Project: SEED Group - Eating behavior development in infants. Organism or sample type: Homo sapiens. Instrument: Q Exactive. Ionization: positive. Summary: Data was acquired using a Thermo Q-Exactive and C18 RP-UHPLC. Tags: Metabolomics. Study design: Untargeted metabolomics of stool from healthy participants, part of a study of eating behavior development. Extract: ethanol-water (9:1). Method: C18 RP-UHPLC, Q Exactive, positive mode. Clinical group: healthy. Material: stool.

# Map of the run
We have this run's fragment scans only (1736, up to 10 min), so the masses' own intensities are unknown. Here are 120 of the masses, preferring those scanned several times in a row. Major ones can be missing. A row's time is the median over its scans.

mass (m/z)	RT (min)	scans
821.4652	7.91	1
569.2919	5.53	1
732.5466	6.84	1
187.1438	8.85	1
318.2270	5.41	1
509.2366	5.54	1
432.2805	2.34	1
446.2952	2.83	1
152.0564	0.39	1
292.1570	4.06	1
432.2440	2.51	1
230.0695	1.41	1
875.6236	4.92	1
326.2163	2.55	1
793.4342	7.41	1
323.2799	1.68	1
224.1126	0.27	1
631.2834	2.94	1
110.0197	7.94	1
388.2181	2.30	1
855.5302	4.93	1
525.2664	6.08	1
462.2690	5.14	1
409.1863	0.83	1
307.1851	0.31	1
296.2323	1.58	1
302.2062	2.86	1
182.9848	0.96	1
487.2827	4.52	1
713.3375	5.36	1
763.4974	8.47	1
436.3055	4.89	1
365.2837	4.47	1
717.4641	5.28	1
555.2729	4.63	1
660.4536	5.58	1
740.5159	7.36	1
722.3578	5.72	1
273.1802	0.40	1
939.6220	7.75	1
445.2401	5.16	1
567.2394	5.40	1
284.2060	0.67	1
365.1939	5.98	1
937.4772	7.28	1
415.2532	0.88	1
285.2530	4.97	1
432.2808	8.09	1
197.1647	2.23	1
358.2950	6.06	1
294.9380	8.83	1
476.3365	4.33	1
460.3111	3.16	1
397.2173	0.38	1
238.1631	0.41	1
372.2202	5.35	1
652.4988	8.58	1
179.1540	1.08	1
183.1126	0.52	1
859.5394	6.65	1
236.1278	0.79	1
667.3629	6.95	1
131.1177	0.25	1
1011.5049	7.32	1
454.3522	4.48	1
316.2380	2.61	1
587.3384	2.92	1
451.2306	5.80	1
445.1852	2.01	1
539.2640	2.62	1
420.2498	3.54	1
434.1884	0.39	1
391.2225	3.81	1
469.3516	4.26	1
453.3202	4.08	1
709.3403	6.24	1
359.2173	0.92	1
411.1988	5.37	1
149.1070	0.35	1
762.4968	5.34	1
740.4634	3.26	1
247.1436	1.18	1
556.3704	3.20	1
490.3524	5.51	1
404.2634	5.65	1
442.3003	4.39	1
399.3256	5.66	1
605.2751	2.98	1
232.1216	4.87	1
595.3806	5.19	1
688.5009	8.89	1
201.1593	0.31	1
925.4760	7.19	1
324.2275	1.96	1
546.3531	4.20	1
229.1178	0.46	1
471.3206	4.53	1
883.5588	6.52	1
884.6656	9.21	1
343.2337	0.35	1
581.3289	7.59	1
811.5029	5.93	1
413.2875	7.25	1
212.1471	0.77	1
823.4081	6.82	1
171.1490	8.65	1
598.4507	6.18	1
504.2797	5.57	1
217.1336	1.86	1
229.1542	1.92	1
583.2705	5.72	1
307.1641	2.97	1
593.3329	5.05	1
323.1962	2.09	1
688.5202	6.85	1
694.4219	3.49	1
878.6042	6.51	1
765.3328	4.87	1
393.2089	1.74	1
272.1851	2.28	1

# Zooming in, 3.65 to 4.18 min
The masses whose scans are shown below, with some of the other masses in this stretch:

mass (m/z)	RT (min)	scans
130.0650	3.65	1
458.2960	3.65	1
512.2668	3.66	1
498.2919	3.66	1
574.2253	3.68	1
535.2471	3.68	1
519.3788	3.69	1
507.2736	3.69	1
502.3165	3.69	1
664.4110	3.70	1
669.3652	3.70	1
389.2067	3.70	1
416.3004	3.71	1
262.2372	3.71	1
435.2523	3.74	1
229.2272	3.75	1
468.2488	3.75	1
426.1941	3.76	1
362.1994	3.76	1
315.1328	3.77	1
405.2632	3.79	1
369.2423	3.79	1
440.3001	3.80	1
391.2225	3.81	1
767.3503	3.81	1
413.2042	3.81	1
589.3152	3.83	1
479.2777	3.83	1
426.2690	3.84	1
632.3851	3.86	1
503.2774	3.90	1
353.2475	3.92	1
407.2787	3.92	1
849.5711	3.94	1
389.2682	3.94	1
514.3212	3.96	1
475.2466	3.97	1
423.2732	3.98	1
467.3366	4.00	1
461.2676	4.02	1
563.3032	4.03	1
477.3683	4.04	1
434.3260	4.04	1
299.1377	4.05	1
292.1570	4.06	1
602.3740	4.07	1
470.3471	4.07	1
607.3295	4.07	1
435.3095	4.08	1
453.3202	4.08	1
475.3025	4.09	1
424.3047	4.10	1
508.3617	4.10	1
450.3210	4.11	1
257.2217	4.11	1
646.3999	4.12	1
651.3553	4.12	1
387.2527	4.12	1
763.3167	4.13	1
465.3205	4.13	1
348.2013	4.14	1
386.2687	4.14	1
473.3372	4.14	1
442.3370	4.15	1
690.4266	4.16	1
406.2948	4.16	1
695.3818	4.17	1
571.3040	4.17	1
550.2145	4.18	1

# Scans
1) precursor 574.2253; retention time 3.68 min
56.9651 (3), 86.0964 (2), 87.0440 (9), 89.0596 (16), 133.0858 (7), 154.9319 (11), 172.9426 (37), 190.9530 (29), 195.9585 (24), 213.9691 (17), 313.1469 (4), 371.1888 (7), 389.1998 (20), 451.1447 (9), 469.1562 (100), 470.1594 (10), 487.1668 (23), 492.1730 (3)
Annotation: Fragments with one fitting formula: 89.0596 C4H9O2+, 87.0440 C4H7O2+. Often a marker: 89.0596 (polyethylene glycol unit); isomers are possible.

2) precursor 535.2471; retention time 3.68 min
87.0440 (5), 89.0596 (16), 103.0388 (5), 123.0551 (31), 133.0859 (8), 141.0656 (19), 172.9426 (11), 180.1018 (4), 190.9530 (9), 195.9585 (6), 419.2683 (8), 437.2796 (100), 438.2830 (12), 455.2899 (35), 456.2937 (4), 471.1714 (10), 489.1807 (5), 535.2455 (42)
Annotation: Mass differences fit SO3 to 455.2899. Assigned ions: 455.2899 C27H39N2O4+, 437.2796 C27H37N2O3+, 123.0551 C6H7N2O+. Best ion formula, uncertain: C27H39N2O7S+. Estimated probability 0.57.

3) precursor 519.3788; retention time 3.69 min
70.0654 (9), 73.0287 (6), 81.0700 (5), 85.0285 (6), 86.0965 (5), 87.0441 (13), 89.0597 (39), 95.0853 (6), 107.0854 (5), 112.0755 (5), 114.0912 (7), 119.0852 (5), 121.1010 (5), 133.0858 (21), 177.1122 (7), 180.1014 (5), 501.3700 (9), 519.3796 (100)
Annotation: Mass differences fit H2O to 501.3700. Best ion formula, uncertain: C30H51N2O5+. This ion alone may not settle the call. Estimated probability 0.76.

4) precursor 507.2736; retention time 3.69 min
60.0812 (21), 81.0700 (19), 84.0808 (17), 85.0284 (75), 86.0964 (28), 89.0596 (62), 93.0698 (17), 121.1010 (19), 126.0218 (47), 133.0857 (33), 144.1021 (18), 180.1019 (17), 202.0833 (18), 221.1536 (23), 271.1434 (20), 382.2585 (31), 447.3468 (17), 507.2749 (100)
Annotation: C23H43N2O8S+; most likely C23H42N2O8S as [M+H]+. No structure assigned. This scan alone may not settle the call. Estimated probability 0.72.

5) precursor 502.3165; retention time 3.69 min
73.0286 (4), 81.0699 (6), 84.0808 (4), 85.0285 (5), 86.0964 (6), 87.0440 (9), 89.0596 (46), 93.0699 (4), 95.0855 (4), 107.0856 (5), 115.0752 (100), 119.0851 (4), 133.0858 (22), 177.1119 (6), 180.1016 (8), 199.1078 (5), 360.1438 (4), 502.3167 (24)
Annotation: Best ion formula, uncertain: C29H44NO6+. This scan alone may not settle the call. Estimated probability 0.73.

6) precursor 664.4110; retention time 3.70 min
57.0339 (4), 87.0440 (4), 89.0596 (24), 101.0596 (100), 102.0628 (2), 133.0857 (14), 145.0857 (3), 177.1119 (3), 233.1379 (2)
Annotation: C29H62NO15+; most likely C29H58O15 as [M+NH4]+. No structure assigned. Estimated probability 0.98.
Structure candidates for C29H58O15 [M+NH4]+, most likely first: CCOC(=O)CCOCCOCCOCCOCCOCCOCCOCCOCCOCCOCCOCCOCCO: 0.43; OCCOCCOCCOCCOCCOCCOCCOCCOCCOCCOCCOCCOCCOCC1CO1: 0.05; CC1(C)OCC(COCOCCOCCOCCOCCOCCOCCOCCOCCOCCOCCOCCO)O1: 0.05; not listed: 0.47

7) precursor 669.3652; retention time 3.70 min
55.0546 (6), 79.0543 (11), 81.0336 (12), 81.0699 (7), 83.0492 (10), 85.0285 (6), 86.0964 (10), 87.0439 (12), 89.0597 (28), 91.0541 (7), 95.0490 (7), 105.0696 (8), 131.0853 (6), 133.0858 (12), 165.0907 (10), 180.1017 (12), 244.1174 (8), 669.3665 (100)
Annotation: Appears at about the same time as scan 6, and together they fit one molecule, C29H58O15, as [M+NH4]+ there and [M+Na]+ here. From this scan alone: Fragments with one fitting formula: 89.0597 C4H9O2+, 87.0439 C4H7O2+, 86.0964 C5H12N+, 81.0336 C5H5O+, 79.0543 C6H7+. Often a marker: 89.0597 (polyethylene glycol unit), 86.0964 (leucine or isoleucine immonium); isomers are possible.

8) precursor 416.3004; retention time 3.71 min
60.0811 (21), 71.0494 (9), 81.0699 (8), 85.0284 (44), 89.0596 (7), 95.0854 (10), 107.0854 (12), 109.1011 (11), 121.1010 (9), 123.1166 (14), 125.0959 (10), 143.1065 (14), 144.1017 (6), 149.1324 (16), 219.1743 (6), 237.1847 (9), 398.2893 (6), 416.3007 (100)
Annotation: acylcarnitine; CAR 15:1;O2; C22H41NO6; [M+H]+.

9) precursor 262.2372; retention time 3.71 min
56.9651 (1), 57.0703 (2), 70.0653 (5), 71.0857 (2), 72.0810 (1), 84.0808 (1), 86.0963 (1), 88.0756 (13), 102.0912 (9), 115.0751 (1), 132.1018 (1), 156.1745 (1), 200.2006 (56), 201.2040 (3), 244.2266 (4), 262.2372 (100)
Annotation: Composition C14H32NO3+; not identified further. Estimated probability 1.00. Likely class: Organonitrogen compounds.

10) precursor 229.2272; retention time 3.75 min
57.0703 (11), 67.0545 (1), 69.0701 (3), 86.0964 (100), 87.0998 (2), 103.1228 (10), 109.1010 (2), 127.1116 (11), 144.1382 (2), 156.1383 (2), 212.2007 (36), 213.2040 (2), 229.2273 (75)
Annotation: Neutral losses: H3N (ammonia) to 212.2007. C13H28N2O, [M+H]+, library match (level 2). SMILES CCCCCCCC(=O)NCCCCCN

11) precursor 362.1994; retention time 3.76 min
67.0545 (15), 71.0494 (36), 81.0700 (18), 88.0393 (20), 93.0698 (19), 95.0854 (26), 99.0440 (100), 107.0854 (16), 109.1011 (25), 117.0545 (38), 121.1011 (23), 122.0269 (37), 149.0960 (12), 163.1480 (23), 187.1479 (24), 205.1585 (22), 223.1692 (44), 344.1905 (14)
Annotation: Assigned ions: 223.1692 C14H23O2+, 117.0545 C5H9O3+, 99.0440 C5H7O2+. C17H32NO5S+; most likely C17H31NO5S as [M+H]+. No structure assigned. Estimated probability 0.78.

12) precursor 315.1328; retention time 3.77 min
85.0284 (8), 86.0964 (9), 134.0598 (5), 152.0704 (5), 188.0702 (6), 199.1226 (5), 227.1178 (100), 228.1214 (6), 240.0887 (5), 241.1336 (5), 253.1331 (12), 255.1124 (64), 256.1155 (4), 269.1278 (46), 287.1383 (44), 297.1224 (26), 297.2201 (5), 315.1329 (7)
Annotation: Fragment formulas: 269.1278 C16H17N2O2+, 255.1124 C15H15N2O2+, 227.1178 C14H15N2O+. C17H19N2O4+; most likely C17H18N2O4 as [M+H]+. No structure assigned. Estimated probability 0.80.
Structure candidates for C17H18N2O4 [M+H]+, most likely first: C=CC1=C(C)C(=O)NC1=Cc1[nH]c(C=O)c(CCC(=O)O)c1C: 0.18; C=CC1=C(C)C(=Cc2[nH]c(C=O)c(CCC(=O)O)c2C)NC1=O: 0.06; not listed: 0.76

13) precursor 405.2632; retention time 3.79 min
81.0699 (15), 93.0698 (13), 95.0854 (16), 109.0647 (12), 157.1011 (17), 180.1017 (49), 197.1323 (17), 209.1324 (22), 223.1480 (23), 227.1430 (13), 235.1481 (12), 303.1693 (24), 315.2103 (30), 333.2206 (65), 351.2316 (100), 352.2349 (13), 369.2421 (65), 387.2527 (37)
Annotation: Fragment formulas: 369.2421 C24H33O3+, 351.2316 C24H31O2+, 333.2206 C24H29O+. Composition C24H37O5+; not identified further. Estimated probability 1.00. Likely class: Steroids and steroid derivatives.

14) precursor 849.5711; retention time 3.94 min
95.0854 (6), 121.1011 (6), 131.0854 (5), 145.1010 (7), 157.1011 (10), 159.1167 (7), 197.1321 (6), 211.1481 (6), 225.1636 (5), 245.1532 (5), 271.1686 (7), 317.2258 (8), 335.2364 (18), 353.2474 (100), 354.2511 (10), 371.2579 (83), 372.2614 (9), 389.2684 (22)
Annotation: Assigned ions: 389.2684 C24H37O4+, 371.2579 C24H35O3+, 353.2474 C24H33O2+, 335.2364 C24H31O+, 317.2258 C24H29+, 157.1011 C12H13+. Composition C48H81O12+; not identified further. Estimated probability 1.00. Likely class: Steroids and steroid derivatives.

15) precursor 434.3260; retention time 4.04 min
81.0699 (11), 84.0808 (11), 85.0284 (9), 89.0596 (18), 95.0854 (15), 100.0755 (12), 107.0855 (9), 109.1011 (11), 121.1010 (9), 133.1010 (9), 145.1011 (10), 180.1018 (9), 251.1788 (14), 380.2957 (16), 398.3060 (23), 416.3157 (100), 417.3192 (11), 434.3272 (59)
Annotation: Fragments: 416.3157 C26H42NO3+, 398.3060 C26H40NO2+, 380.2957 C26H38NO+. Composition C26H44NO4+; not identified further. Estimated probability 1.00. Likely class: Steroids and steroid derivatives.

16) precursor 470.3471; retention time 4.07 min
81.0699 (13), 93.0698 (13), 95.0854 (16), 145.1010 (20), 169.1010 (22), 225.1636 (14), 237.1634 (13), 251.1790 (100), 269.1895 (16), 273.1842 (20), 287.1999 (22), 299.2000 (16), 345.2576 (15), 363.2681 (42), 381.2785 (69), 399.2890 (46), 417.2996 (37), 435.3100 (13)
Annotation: Fragments: 399.2890 C26H39O3+, 381.2785 C26H37O2+, 251.1790 C19H23+. C26H48NO6+; most likely C26H44O6 as [M+NH4]+. No structure assigned. Estimated probability 0.94. Likely class: Steroids and steroid derivatives.
Structure candidates for C26H44O6 [M+NH4]+, most likely first: CCC1C(O)C2C(CC(O)C3(C)C2CC(O)C3C(C)CCC(=O)O)C2(C)CCC(O)CC12: 0.09; CC(C=CC(C)C1CC(O)C2C1(C)CCC1C3(C)CCC(O)C(O)C3C(O)CC12O)CO: 0.03; not listed: 0.88

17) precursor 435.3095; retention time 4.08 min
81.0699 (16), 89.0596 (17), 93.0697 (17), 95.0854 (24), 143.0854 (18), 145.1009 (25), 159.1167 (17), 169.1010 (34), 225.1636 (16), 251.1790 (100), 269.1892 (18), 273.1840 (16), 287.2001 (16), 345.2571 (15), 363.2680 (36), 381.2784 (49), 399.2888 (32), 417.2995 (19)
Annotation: Comes out with scan 16, and the two masses fit one molecule, C26H44O6, as [M+NH4]+ there and [M+H-H2O]+ here. The ion is then C26H43O5+.

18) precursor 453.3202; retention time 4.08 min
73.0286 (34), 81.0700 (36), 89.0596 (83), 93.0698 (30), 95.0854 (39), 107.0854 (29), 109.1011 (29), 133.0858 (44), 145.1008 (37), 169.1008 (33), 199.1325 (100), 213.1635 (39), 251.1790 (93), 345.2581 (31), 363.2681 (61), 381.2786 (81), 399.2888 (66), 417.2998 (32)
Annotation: Elutes with scan 16, and together they fit one molecule, C26H44O6, as [M+NH4]+ there and [M+H]+ here. The ion is then C26H45O6+.

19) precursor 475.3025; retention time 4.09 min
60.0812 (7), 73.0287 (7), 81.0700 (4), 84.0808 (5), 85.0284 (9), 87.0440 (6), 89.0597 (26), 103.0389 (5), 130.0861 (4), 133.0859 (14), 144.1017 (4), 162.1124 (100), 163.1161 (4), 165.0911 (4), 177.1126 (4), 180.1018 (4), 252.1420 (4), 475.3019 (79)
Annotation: Comes out with scan 16, and together they fit one molecule, C26H44O6, as [M+NH4]+ there and [M+Na]+ here. Without that clue: Best ion formula, uncertain: C23H43N2O8+. This scan alone may not settle the call. Estimated probability 0.62.

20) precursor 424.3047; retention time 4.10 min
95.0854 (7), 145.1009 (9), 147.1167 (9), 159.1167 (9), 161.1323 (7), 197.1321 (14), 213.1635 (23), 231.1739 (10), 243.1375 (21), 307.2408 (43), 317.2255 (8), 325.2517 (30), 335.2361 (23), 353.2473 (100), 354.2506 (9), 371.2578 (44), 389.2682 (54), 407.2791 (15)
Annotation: 3-alpha-7-beta-12-keto, CC(CCC(=O)O)C1CCC2C3C(O)CC4CC(O)CCC4(C)C3CC(=O)C12C or a close isomer (C24H38O5, [M+NH4]+). Estimated probability 0.93. Likely class: Steroids and steroid derivatives.
Structure candidates for C24H38O5 [M+NH4]+, most likely first: 3-alpha-7-beta-12-keto, CC(CCC(=O)O)C1CCC2C3C(O)CC4CC(O)CCC4(C)C3CC(=O)C12C: 0.40; not listed: 0.60

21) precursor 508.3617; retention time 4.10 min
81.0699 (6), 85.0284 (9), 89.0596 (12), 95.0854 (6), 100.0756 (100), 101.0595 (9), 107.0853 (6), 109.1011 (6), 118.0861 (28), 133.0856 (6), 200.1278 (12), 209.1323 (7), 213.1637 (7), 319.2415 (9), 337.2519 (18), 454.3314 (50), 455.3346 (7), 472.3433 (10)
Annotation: Mass differences fit 3 H2O to 454.3314. Assigned product ions: 454.3314 C29H44NO3+, 200.1278 C10H18NO3+, 118.0861 C5H12NO2+, 100.0756 C5H10NO+. [M+H]+ of C29H49NO6; probably Val-CA, CC(C)C(NC(=O)CCC(C)C1CCC2C3C(O)CC4CC(O)CCC4(C)C3CC(O)C12C)C(=O)O or a near isomer. Estimated probability 0.70. Likely class: Steroids and steroid derivatives.

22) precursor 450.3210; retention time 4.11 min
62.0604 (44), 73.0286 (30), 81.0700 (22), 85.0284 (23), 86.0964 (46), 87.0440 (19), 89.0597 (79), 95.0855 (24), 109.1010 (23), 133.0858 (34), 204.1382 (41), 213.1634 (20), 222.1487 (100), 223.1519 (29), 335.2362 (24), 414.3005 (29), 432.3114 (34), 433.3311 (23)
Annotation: Mass differences fit H2O to 432.3114, 2 H2O to 414.3005. C26H44NO5+; most likely C26H43NO5 as [M+H]+. No structure assigned. Estimated probability 0.84. Likely class: Steroids and steroid derivatives.
Structure candidates for C26H43NO5 [M+H]+, most likely first: CC(CCC(=O)OCCN)C1CCC2C3C(O)CC4CC(=O)CCC4(C)C3CC(O)C12C (in silico): 0.06; CC(C=CC(=O)OCCN)C1CCC2C3C(O)C(O)C4CC(O)CCC4(C)C3CCC12C (in silico): 0.06; not listed: 0.88

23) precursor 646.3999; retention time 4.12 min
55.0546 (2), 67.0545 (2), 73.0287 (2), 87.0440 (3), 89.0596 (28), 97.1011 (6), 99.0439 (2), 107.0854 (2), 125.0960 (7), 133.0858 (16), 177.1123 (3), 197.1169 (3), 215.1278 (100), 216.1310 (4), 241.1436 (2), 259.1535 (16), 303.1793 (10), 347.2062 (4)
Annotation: C29H60NO14+; most likely C29H56O14 as [M+NH4]+. No structure assigned. Estimated probability 0.99.
Structure candidates for C29H56O14 [M+NH4]+, most likely first: O=C(O)CCCCCCCC(=O)OCCOCCOCCOCCOCCOCCOCCOCCOCCOCCO (in silico): 0.16; not listed: 0.84

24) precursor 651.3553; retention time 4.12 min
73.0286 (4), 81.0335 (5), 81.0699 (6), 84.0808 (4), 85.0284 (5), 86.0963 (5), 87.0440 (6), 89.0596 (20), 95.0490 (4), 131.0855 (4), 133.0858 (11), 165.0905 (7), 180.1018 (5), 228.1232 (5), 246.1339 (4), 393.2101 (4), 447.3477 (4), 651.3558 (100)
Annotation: Elutes with scan 23, and the two masses fit one molecule, C29H56O14, as [M+NH4]+ there and [M+Na]+ here. Going by this scan only: Fragments with one fitting formula: 89.0596 C4H9O2+, 87.0440 C4H7O2+, 86.0963 C5H12N+, 81.0699 C6H9+, 81.0335 C5H5O+. Often a marker: 89.0596 (polyethylene glycol unit), 86.0963 (leucine or isoleucine immonium); isomers are possible.

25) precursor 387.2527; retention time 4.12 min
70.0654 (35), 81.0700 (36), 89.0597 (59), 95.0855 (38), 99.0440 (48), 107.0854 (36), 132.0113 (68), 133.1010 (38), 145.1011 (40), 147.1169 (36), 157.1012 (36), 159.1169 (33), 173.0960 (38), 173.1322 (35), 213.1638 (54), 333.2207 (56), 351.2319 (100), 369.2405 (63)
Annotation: Mass differences fit 2 H2O to 351.2319, 3 H2O to 333.2207. Fragments with one fitting formula: 147.1169 C11H15+, 145.1011 C11H13+, 99.0440 C5H7O2+, 95.0855 C7H11+, 89.0597 C4H9O2+. Often a marker: 89.0597 (polyethylene glycol unit); isomers are possible.

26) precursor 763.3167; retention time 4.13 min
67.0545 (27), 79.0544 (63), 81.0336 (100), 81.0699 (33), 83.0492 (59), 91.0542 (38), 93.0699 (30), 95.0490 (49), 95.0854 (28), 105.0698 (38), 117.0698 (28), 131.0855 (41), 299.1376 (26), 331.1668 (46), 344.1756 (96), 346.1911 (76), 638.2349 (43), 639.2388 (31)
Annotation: Fragments with one fitting formula: 131.0855 C10H11+, 95.0490 C6H7O+, 83.0492 C5H7O+, 81.0336 C5H5O+, 79.0544 C6H7+.

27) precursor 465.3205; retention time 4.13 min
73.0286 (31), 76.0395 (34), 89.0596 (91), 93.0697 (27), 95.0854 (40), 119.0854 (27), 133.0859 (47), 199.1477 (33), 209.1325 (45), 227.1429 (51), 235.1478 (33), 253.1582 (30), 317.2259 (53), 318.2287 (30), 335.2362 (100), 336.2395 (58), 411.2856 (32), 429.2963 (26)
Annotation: Tentatively CC(CCC(=O)OCCCO)C1CCC2C3C(=O)CC4CC(O)CCC4(C)C3CC(O)C12C or a related isomer (C27H44O6, [M+H]+). Estimated probability 0.67. Likely class: Steroids and steroid derivatives.
Structure candidates, most likely first: CC(CCC(=O)OCCCO)C1CCC2C3C(=O)CC4CC(O)CCC4(C)C3CC(O)C12C as [M+H]+: 0.26; CC(CCC(=O)OCC(O)CO)C1CCC2C3C(O)CC4CC(O)CCC4(C)C3CC(O)C12C as [M+H-H2O]+ (in silico): 0.04; not listed: 0.70

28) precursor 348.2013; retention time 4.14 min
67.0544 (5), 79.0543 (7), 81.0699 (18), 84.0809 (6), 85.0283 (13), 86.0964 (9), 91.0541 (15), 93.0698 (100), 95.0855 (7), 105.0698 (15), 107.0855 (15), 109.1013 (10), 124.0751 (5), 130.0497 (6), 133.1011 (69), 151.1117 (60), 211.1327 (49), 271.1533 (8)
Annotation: Assigned ions: 151.1117 C10H15O+, 93.0698 C7H9+. Composition C16H30NO7+; not identified further. Estimated probability 1.00.

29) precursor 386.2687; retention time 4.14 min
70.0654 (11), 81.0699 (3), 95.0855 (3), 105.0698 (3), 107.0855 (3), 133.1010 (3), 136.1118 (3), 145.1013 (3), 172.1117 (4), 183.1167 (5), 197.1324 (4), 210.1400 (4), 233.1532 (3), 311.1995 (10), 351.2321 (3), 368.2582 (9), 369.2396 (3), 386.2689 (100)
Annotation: Best ion formula, uncertain: C24H36NO3+. Estimated probability 0.90.

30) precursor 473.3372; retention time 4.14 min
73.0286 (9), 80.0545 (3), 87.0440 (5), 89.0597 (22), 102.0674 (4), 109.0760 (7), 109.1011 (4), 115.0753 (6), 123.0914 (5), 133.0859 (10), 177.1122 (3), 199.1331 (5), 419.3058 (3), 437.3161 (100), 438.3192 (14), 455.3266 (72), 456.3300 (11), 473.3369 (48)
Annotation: Best ion formula, uncertain: C28H45N2O4+. Estimated probability 0.75.

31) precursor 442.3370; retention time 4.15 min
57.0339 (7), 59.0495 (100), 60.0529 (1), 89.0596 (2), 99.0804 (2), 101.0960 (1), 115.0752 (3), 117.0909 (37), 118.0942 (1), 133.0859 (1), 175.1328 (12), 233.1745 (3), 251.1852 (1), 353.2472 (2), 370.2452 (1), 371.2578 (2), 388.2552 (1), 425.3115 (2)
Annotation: [M+NH4]+ of C21H44O8, probably PPG (7), CC(O)COC(C)COC(C)COC(C)COC(C)COC(C)COC(C)CO. Estimated probability 0.86. Likely class: Organooxygen compounds.
Structure candidates for C21H44O8 [M+NH4]+, most likely first: PPG (7), CC(O)COC(C)COC(C)COC(C)COC(C)COC(C)COC(C)CO: 0.86; CC(O)COCC(C)OCC(C)OCC(C)OCC(C)OCC(C)OCC(C)O: 0.03; not listed: 0.11

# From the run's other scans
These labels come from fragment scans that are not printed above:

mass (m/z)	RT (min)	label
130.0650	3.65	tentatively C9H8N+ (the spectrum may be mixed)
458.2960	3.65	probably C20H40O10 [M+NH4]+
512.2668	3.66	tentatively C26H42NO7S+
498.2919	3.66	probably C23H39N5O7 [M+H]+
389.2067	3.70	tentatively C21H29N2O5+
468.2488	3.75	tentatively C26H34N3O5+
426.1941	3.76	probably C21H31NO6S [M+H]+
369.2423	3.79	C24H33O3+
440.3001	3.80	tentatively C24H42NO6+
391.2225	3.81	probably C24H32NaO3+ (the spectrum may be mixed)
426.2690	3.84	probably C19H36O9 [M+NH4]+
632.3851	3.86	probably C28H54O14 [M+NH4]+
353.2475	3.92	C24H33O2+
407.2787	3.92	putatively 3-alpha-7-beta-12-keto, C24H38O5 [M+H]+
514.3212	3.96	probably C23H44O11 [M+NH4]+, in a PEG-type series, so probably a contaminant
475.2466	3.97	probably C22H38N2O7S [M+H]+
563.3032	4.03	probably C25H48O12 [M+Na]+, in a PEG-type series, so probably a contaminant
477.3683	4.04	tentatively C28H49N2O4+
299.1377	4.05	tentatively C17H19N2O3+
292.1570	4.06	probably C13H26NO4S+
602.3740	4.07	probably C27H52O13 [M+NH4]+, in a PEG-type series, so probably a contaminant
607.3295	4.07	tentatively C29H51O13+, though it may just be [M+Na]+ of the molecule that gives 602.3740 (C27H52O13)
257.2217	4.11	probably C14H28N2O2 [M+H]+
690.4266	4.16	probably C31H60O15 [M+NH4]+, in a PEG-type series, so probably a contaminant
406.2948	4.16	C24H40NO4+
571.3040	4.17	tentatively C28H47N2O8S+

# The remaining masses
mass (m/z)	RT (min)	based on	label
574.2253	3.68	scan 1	unassigned
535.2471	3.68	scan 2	tentatively C27H39N2O7S+
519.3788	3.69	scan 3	tentatively C30H51N2O5+
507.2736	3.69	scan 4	probably C23H42N2O8S [M+H]+
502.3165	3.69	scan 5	tentatively C29H44NO6+
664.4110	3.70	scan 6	probably C29H58O15 [M+NH4]+
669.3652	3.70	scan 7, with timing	probably [M+Na]+ of the molecule that gives 664.4110 (C29H58O15)
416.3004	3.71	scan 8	CAR 15:1;O2, C22H41NO6 [M+H]+
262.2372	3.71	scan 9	C14H32NO3+
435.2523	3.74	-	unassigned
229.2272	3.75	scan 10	putatively CCCCCCCC(=O)NCCCCCN, C13H28N2O [M+H]+
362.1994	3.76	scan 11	probably C17H31NO5S [M+H]+
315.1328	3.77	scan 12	probably C17H18N2O4 [M+H]+
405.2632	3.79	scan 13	C24H37O5+
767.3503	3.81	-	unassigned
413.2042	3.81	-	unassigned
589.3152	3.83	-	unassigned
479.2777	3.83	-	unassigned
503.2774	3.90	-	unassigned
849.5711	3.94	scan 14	C48H81O12+
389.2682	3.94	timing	probably [M+H-H2O]+ of the molecule that gives 407.2787 (putatively 3-alpha-7-beta-12-keto)
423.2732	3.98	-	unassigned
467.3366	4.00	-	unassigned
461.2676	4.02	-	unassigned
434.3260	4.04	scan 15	C26H44NO4+
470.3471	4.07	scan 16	probably C26H44O6 [M+NH4]+
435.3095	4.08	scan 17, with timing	probably [M+H-H2O]+ of the molecule that gives 470.3471 (C26H44O6)
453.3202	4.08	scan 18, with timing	probably [M+H]+ of the molecule that gives 470.3471 (C26H44O6)
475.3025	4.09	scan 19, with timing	tentatively C23H43N2O8+, though it may just be [M+Na]+ of the molecule that gives 470.3471 (C26H44O6)
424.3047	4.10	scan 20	3-alpha-7-beta-12-keto or an isomer, C24H38O5 [M+NH4]+
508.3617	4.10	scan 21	likely Val-CA or an isomer, C29H49NO6 [M+H]+
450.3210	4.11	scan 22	probably C26H43NO5 [M+H]+
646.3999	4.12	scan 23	probably C29H56O14 [M+NH4]+, in a PEG-type series, so probably a contaminant
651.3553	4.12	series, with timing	probably [M+Na]+ of the molecule that gives 646.3999 (C29H56O14), in a PEG-type series, so probably a contaminant
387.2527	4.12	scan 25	unassigned
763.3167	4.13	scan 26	unassigned
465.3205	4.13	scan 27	tentatively CC(CCC(=O)OCCCO)C1CCC2C3C(=O)CC4CC(O)CCC4(C)C3CC(O)C12C or an isomer, C27H44O6 [M+H]+
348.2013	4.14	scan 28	C16H30NO7+
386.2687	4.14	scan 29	tentatively C24H36NO3+
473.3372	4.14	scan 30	tentatively C28H45N2O4+
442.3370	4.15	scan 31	likely PPG (7), C21H44O8 [M+NH4]+, usually a lab contaminant
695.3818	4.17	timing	probably [M+Na]+ of the molecule that gives 690.4266 (C31H60O15), in a PEG-type series, so probably a contaminant
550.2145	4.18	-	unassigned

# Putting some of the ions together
- At 3.70 min, 2 masses probably come from one molecule, C29H58O15: 664.4110 [M+NH4]+ and 669.3652 [M+Na]+.
- At 3.92 min, 2 masses probably come from one molecule, putatively 3-alpha-7-beta-12-keto (C24H38O5): 407.2787 [M+H]+ and 389.2682 [M+H-H2O]+.
- At 4.07 min, 3 masses probably come from one molecule, C26H44O6: 470.3471 [M+NH4]+, 453.3202 [M+H]+ and 435.3095 [M+H-H2O]+.
- At 4.12 min, 2 masses probably come from one molecule, C29H56O14, in a PEG-type series, so probably a contaminant: 646.3999 [M+NH4]+ and 651.3553 [M+Na]+.
- At 4.16 min, 2 masses probably come from one molecule, C31H60O15, in a PEG-type series, so probably a contaminant: 690.4266 [M+NH4]+ and 695.3818 [M+Na]+.